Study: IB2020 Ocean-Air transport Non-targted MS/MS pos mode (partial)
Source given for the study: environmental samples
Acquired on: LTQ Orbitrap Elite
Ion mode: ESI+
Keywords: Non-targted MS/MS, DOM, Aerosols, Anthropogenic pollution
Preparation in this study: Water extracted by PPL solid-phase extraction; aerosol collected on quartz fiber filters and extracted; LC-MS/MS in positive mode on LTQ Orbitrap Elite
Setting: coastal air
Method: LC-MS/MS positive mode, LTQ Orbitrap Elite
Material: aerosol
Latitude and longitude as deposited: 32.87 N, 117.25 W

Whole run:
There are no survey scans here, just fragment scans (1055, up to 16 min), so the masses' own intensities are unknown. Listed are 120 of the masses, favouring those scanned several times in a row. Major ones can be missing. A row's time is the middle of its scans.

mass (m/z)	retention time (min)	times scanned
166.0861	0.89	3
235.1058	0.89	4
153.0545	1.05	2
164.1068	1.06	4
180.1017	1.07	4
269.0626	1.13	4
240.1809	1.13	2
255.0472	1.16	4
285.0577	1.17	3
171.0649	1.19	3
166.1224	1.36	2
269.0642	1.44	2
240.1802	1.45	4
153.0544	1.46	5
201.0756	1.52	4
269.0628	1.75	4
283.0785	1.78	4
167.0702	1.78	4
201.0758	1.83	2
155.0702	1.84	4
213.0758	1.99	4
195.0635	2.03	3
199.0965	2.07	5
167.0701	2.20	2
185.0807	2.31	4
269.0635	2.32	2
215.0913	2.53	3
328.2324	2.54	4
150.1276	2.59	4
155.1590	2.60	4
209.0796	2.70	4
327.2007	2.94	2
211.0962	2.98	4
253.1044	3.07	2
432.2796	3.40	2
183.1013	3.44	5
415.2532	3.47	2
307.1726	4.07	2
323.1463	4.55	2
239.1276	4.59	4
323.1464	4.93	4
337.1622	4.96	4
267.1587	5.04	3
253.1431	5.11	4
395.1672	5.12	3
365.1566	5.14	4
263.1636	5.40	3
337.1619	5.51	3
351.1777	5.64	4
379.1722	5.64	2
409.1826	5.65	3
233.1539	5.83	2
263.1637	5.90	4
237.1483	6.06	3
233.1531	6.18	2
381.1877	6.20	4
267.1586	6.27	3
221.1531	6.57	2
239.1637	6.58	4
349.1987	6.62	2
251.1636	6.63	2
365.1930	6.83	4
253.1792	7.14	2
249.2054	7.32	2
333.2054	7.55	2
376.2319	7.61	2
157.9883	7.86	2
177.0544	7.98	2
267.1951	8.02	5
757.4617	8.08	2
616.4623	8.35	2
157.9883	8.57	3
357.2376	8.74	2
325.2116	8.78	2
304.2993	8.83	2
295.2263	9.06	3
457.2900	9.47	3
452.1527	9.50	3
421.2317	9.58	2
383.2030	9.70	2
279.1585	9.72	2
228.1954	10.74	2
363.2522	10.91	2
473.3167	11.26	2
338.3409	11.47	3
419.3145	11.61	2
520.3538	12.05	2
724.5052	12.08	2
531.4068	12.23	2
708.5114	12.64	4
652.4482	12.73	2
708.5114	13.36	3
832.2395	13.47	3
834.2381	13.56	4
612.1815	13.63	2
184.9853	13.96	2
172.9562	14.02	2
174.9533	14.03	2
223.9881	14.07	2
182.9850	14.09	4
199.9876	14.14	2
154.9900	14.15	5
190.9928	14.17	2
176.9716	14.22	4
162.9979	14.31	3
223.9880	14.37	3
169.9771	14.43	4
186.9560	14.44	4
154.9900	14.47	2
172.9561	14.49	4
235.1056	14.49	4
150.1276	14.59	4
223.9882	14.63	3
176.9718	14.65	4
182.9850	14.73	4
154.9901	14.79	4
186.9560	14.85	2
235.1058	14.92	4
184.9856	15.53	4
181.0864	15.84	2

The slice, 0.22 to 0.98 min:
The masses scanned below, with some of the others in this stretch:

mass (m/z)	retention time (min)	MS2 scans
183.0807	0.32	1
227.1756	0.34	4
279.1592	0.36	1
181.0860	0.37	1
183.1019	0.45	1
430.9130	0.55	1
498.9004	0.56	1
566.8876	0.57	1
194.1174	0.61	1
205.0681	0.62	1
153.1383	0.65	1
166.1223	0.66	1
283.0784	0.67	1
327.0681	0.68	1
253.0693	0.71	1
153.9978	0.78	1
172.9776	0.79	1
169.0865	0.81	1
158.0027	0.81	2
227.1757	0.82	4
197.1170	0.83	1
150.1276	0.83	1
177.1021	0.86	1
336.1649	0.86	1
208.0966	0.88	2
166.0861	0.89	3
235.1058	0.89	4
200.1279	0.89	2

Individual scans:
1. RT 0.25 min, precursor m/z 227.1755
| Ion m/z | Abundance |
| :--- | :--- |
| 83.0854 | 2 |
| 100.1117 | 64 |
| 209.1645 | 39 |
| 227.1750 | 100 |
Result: Likely formula C12H22N2O2 ([M+H]+, ion C12H23N2O2+). Estimated probability 0.83.
Chance of each structure for C12H22N2O2 [M+H]+:
- 1,8-diazacyclotetradecane-2,7-dione, O=C1CCCCC(=O)NCCCCCCN1 (0.38)
- something else (0.62)
Fragment ions:
- 100.1117: C6H14N+ (C6H9NO2 lost)
- 209.1645: C12H21N2O+ (H2O lost)
- 227.1750: C12H23N2O2+ (precursor)

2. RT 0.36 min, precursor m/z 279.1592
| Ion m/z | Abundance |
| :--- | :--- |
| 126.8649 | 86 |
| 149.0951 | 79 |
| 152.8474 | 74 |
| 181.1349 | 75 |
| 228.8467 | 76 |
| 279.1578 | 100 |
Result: Ion formula C16H23O4+; adduct and structure open. This scan alone may not settle the call.

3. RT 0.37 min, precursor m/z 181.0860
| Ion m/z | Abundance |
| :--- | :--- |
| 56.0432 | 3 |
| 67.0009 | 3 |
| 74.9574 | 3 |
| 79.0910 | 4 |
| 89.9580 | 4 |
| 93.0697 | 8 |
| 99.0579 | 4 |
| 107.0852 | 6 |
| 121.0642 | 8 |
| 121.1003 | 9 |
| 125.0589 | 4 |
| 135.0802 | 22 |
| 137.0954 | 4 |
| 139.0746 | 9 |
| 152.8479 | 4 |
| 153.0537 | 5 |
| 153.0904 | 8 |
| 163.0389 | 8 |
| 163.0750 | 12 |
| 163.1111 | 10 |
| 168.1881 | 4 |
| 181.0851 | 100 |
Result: Likely formula C10H12O3 ([M+H]+, ion C10H13O3+). Estimated probability 0.82.
Chance of each structure for C10H12O3 [M+H]+:
- COc1ccc(CCC(=O)O)cc1 (0.11)
- something else (0.89)
Fragment ions:
- 93.0697: C7H9+ (C3H4O3 lost)
- 107.0852: C8H11+ (C2H2O3 lost)
- 121.0642: C8H9O+ (C2H4O2 lost)
- 125.0589: C7H9O2+ (C3H4O lost)
- 135.0802: C9H11O+ (CH2O2 lost)
- 137.0954: C9H13O+ (CO2 lost)
- 139.0746: C8H11O2+ (C2H2O lost)
- 153.0537: C8H9O3+ (C2H4 lost)
- 153.0904: C9H13O2+ (CO lost)
- 163.0750: C10H11O2+ (H2O lost)
- 181.0851: C10H13O3+ (precursor)

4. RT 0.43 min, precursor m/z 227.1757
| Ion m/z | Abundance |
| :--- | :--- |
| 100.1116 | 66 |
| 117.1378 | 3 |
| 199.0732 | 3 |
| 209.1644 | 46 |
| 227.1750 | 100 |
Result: Likely formula C12H22N2O2 ([M+H]+, ion C12H23N2O2+). Estimated probability 0.82.
Chance of each structure for C12H22N2O2 [M+H]+:
- 1,8-diazacyclotetradecane-2,7-dione, O=C1CCCCC(=O)NCCCCCCN1 (0.37)
- something else (0.63)
Fragment ions:
- 100.1116: C6H14N+ (C6H9NO2 lost)
- 117.1378: C6H17N2+ (C6H6O2 lost)
- 209.1644: C12H21N2O+ (H2O lost)
- 227.1750: C12H23N2O2+ (precursor)

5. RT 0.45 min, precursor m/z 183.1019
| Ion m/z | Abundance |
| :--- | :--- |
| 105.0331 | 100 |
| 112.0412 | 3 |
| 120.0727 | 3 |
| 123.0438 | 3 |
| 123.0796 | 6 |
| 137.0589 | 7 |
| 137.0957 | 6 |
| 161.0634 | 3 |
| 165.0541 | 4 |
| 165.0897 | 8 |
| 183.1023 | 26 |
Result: Likely formula C10H14O3 ([M+H]+, ion C10H15O3+). Estimated probability 0.97.
Fragment ions:
- 105.0331: C7H5O+
- 123.0796: C8H11O+ (C2H4O2 lost)
- 137.0589: C8H9O2+ (C2H6O lost)
- 137.0957: C9H13O+ (CH2O2 lost)
- 165.0897: C10H13O2+ (H2O lost)
- 183.1023: C10H15O3+ (precursor)

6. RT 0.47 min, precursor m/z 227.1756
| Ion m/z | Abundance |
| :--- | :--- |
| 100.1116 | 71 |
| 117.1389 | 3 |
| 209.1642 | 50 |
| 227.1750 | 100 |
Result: Likely formula C12H22N2O2 ([M+H]+, ion C12H23N2O2+). Estimated probability 0.83.
Chance of each structure for C12H22N2O2 [M+H]+:
- 1,8-diazacyclotetradecane-2,7-dione, O=C1CCCCC(=O)NCCCCCCN1 (0.37)
- something else (0.63)
Fragment ions:
- 100.1116: C6H14N+ (C6H9NO2 lost)
- 209.1642: C12H21N2O+ (H2O lost)
- 227.1750: C12H23N2O2+ (precursor)

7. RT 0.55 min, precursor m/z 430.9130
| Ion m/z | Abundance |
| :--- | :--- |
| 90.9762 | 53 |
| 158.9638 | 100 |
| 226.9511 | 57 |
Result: Likely salt cluster ion. Estimated probability 0.84.

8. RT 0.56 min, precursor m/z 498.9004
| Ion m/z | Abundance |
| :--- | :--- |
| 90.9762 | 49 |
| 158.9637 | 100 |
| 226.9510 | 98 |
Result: Likely salt cluster ion. Estimated probability 0.96.

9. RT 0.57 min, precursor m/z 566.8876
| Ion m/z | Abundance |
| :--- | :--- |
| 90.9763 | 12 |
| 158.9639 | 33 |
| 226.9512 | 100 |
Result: Likely salt cluster ion. Estimated probability 0.80.

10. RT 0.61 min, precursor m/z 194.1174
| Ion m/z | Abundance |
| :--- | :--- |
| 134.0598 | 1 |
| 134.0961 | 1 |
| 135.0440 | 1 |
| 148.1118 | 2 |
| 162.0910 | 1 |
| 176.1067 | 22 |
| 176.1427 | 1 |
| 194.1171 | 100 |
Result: Ion formula C11H16NO2+; adduct and structure open. Estimated probability 0.99.
Fragment ions:
- 148.1118: C10H14N+ (CH2O2 lost)
- 176.1067: C11H14NO+ (H2O lost)
- 194.1171: C11H16NO2+ (precursor)

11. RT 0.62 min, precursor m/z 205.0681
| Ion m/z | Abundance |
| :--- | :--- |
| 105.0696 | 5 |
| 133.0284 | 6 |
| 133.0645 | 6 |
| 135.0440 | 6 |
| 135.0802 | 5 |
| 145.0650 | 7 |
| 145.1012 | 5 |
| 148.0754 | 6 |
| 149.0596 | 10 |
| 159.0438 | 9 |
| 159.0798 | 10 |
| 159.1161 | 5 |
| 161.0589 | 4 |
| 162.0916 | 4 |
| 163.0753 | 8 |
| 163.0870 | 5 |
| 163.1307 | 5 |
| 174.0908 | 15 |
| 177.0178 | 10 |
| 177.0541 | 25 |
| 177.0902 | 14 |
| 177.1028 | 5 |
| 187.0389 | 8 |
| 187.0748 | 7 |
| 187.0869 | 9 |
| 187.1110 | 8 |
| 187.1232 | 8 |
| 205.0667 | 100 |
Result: Small ions: 145.1012 C11H13+, 105.0696 C8H9+.

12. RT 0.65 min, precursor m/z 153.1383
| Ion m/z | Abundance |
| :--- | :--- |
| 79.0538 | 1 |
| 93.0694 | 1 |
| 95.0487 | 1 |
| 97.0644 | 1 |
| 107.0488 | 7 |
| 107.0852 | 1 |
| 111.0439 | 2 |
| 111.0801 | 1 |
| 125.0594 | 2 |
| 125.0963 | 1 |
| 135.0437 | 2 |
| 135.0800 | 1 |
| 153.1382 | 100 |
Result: Tentative composition C9H17N2+. This spectrum alone may not be enough to confirm it.

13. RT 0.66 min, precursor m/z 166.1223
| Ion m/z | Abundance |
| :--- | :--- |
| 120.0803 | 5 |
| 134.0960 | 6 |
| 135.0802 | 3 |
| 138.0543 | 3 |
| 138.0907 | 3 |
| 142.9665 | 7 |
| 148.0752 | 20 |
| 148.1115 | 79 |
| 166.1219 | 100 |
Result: Ion formula C10H16NO+; adduct and structure open. Estimated probability 1.00.
Fragment ions:
- 120.0803: C8H10N+ (C2H6O lost)
- 134.0960: C9H12N+ (CH4O lost)
- 138.0907: C8H12NO+ (C2H4 lost)
- 148.1115: C10H14N+ (H2O lost)
- 166.1219: C10H16NO+ (precursor)

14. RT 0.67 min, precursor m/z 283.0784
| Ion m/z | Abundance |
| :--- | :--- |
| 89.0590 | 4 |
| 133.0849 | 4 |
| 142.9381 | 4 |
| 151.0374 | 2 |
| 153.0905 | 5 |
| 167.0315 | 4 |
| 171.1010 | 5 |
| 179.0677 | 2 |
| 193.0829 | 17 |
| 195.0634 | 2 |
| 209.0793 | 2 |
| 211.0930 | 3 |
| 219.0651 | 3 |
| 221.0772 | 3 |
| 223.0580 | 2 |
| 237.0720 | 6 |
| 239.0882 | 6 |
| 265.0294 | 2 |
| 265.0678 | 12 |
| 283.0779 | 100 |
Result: Ion formula C11H16NaO7+; adduct and structure open. Estimated probability 0.96.
Fragment ions:
- 89.0590: C4H9O2+ (C7H7NaO5 lost)
- 133.0849: C6H13O3+ (C5H3NaO4 lost)
- 153.0905: C9H13O2+ (C2H3NaO5 lost)
- 167.0315: C6H8NaO4+ (C5H8O3 lost)
- 171.1010: C9H15O3+ (C2HNaO4 lost)
- 179.0677: C8H12NaO3+ (C3H4O4 lost)
- 193.0829: C9H14NaO3+ (C2H2O4 lost)
- 209.0793: C11H13O4+
- 211.0930: C9H16NaO4+ (C2O3 lost)
- 221.0772: C10H14NaO4+ (CH2O3 lost)
- 223.0580: C9H12NaO5+ (C2H4O2 lost)
- 237.0720: C10H14NaO5+ (CH2O2 lost)
- 239.0882: C10H16NaO5+ (CO2 lost)
- 265.0678: C11H14NaO6+ (H2O lost)
- 283.0779: C11H16NaO7+ (precursor)

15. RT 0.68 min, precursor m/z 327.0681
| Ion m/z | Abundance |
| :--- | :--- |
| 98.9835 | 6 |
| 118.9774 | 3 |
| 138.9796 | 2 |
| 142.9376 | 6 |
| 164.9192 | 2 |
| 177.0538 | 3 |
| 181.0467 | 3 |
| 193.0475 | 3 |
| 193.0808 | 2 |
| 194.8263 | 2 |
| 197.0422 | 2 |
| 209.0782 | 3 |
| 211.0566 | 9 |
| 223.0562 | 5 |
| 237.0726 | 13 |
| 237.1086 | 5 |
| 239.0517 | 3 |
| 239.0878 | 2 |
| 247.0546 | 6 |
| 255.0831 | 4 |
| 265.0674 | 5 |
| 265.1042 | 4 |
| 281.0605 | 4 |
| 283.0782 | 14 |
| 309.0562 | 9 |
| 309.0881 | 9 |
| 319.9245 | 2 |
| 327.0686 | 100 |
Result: Tentative composition C12H16NaO9+. Estimated probability 0.52.
Fragment ions:
- 177.0538: C10H9O3+
- 181.0467: C7H10NaO4+ (C5H6O5 lost)
- 193.0475: C8H10NaO4+ (C4H6O5 lost)
- 197.0422: C7H10NaO5+ (C5H6O4 lost)
- 209.0782: C9H14NaO4+ (C3H2O5 lost)
- 211.0566: C8H12NaO5+ (C4H4O4 lost)
- 223.0562: C9H12NaO5+ (C3H4O4 lost)
- 237.0726: C10H14NaO5+ (C2H2O4 lost)
- 239.0517: C9H12NaO6+ (C3H4O3 lost)
- 239.0878: C10H16NaO5+ (C2O4 lost)
- 255.0831: C10H16NaO6+ (C2O3 lost)
- 265.0674: C11H14NaO6+ (CH2O3 lost)
- 283.0782: C11H16NaO7+ (CO2 lost)
- 309.0562: C12H14NaO8+ (H2O lost)
- 327.0686: C12H16NaO9+ (precursor)

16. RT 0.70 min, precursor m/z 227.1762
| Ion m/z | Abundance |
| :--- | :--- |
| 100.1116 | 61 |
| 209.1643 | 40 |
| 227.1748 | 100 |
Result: Likely formula C12H22N2O2 ([M+H]+, ion C12H23N2O2+). Estimated probability 0.84.
Chance of each structure for C12H22N2O2 [M+H]+:
- 1,8-diazacyclotetradecane-2,7-dione, O=C1CCCCC(=O)NCCCCCCN1 (0.38)
- something else (0.62)
Fragment ions:
- 100.1116: C6H14N+ (C6H9NO2 lost)
- 209.1643: C12H21N2O+ (H2O lost)
- 227.1748: C12H23N2O2+ (precursor)

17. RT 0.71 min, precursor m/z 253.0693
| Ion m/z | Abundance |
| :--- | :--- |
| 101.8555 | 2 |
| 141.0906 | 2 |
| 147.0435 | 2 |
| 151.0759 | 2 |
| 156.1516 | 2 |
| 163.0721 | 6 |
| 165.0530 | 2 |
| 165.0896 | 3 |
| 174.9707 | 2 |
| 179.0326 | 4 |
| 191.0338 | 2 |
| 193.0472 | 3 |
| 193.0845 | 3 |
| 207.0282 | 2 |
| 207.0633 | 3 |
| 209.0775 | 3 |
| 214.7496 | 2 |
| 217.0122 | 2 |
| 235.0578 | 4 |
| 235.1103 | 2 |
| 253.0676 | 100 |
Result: Neutral losses: H2O to 235.0578, CH2O2 to 207.0633, C2H6O to 207.0282, C2H4O2 to 193.0472. Small ions: 141.0906 C8H13O2+.

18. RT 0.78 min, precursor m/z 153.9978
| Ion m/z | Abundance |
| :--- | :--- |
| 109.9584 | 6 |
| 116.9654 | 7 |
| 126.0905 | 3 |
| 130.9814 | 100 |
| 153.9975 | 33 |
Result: Likely inorganic or metal-containing ion. Estimated probability 0.80.

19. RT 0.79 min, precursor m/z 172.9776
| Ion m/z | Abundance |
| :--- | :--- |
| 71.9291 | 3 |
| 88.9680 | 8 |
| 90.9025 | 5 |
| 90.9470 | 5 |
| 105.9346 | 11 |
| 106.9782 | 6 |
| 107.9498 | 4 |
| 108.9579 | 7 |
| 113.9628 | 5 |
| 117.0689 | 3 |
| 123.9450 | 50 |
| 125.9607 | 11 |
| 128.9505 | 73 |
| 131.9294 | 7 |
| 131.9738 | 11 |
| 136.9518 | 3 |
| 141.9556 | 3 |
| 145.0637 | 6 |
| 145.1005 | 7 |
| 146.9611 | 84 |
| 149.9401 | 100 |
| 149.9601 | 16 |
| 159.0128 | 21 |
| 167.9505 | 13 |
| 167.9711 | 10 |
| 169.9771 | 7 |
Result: Likely inorganic or metal-containing ion. Estimated probability 0.80.

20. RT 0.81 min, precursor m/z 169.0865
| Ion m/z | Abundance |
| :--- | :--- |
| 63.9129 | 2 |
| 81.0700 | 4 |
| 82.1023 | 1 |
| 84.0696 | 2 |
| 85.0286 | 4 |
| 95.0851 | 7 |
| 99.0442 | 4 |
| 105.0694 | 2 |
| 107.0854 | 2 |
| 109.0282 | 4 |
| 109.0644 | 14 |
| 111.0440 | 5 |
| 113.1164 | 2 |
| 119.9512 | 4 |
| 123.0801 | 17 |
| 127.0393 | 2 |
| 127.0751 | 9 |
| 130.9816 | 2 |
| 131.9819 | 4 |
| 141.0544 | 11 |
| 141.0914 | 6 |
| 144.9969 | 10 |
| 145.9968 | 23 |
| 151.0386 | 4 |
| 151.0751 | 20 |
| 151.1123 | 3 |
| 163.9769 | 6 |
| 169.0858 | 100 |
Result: Likely formula C9H12O3 ([M+H]+, ion C9H13O3+). Estimated probability 0.79.
Fragment ions:
- 81.0700: C6H9+ (C3H4O3 lost)
- 85.0286: C4H5O2+ (C5H8O lost)
- 95.0851: C7H11+ (C2H2O3 lost)
- 99.0442: C5H7O2+ (C4H6O lost)
- 105.0694: C8H9+ (CH2O2 + H2O lost)
- 107.0854: C8H11+ (CH2O3 lost)
- 109.0282: C6H5O2+ (C3H8O lost)
- 109.0644: C7H9O+ (C2H4O2 lost)
- 111.0440: C6H7O2+ (C3H6O lost)
- 123.0801: C8H11O+ (CH2O2 lost)
- 127.0393: C6H7O3+ (C3H6 lost)
- 127.0751: C7H11O2+ (C2H2O lost)
- 141.0544: C7H9O3+ (C2H4 lost)
- 141.0914: C8H13O2+ (CO lost)
- 151.0751: C9H11O2+ (H2O lost)
- 169.0858: C9H13O3+ (precursor)

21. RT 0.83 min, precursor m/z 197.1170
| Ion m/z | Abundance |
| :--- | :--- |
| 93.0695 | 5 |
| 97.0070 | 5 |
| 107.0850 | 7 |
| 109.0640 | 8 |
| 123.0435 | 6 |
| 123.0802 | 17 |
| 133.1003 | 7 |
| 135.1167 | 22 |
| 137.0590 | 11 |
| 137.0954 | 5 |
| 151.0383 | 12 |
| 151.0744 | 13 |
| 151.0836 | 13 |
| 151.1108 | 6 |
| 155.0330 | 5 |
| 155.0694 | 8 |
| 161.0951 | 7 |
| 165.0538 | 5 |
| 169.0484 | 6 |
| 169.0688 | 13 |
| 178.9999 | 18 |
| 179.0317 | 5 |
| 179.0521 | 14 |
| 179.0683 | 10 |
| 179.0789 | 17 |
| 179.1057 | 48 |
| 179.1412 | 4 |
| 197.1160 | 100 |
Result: Likely formula C11H16O3 ([M+H]+, ion C11H17O3+). Estimated probability 0.73.
Chance of each structure for C11H16O3 [M+H]+:
- Loliolide, CC1(C)CC(O)CC2(C)OC(=O)C=C12 (0.22)
- something else (0.78)
Fragment ions:
- 93.0695: C7H9+ (C4H8O3 lost)
- 107.0850: C8H11+ (C3H6O3 lost)
- 109.0640: C7H9O+ (C4H8O2 lost)
- 123.0435: C7H7O2+ (C4H10O lost)
- 123.0802: C8H11O+ (C3H6O2 lost)
- 133.1003: C10H13+ (CH2O2 + H2O lost)
- 135.1167: C10H15+ (CH2O3 lost)
- 137.0590: C8H9O2+ (C3H8O lost)
- 137.0954: C9H13O+ (C2H4O2 lost)
- 151.0744: C9H11O2+ (C2H6O lost)
- 151.1108: C10H15O+ (CH2O2 lost)
- 155.0694: C8H11O3+ (C3H6 lost)
- 161.0951: C11H13O+ (2 H2O lost)
- 179.1057: C11H15O2+ (H2O lost)
- 197.1160: C11H17O3+ (precursor)

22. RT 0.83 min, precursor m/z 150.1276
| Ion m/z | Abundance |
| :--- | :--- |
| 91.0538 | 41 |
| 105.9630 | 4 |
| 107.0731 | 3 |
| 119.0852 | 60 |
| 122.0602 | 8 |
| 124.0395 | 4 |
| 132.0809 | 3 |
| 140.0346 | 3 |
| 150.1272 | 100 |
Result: Ion formula C10H16N+; adduct and structure open. Estimated probability 1.00. Likely class: Benzene and substituted derivatives.
Fragment ions:
- 91.0538: C7H7+ (C3H9N lost)
- 119.0852: C9H11+ (CH5N lost)
- 150.1272: C10H16N+ (precursor)

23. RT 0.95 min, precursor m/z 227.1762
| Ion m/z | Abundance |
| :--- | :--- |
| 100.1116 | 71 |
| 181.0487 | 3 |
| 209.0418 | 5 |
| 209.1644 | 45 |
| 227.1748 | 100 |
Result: Neutral losses: H2O to 209.1644. Small ions: 100.1116 C6H14N+.

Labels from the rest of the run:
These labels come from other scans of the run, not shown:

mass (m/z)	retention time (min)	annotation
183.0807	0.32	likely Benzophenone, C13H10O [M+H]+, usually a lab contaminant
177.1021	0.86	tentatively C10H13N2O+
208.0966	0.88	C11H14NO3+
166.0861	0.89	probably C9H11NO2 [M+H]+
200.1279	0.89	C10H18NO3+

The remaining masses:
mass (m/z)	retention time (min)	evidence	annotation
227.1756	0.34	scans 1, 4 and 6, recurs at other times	probably C12H22N2O2 [M+H]+ (perhaps background, or a peak's tail)
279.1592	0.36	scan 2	probably C16H23O4+
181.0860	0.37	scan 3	probably C10H12O3 [M+H]+
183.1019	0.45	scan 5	probably C10H14O3 [M+H]+
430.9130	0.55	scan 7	probably a salt cluster ion
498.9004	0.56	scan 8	probably a salt cluster ion
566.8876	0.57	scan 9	probably a salt cluster ion
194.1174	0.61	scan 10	C11H16NO2+
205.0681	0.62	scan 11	not assigned
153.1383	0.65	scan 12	tentatively C9H17N2+
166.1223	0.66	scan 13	C10H16NO+
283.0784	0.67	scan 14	C11H16NaO7+
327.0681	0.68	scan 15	tentatively C12H16NaO9+
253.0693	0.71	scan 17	not assigned
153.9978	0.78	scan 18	probably an inorganic or metal-containing ion
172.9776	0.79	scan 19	probably an inorganic or metal-containing ion
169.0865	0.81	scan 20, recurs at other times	probably C9H12O3 [M+H]+ (perhaps background, or a peak's tail)
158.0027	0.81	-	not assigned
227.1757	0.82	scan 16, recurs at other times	probably C12H22N2O2 [M+H]+ (perhaps background, or a peak's tail)
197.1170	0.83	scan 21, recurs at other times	probably C11H16O3 [M+H]+ (perhaps background, or a peak's tail)
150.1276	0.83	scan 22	C10H16N+
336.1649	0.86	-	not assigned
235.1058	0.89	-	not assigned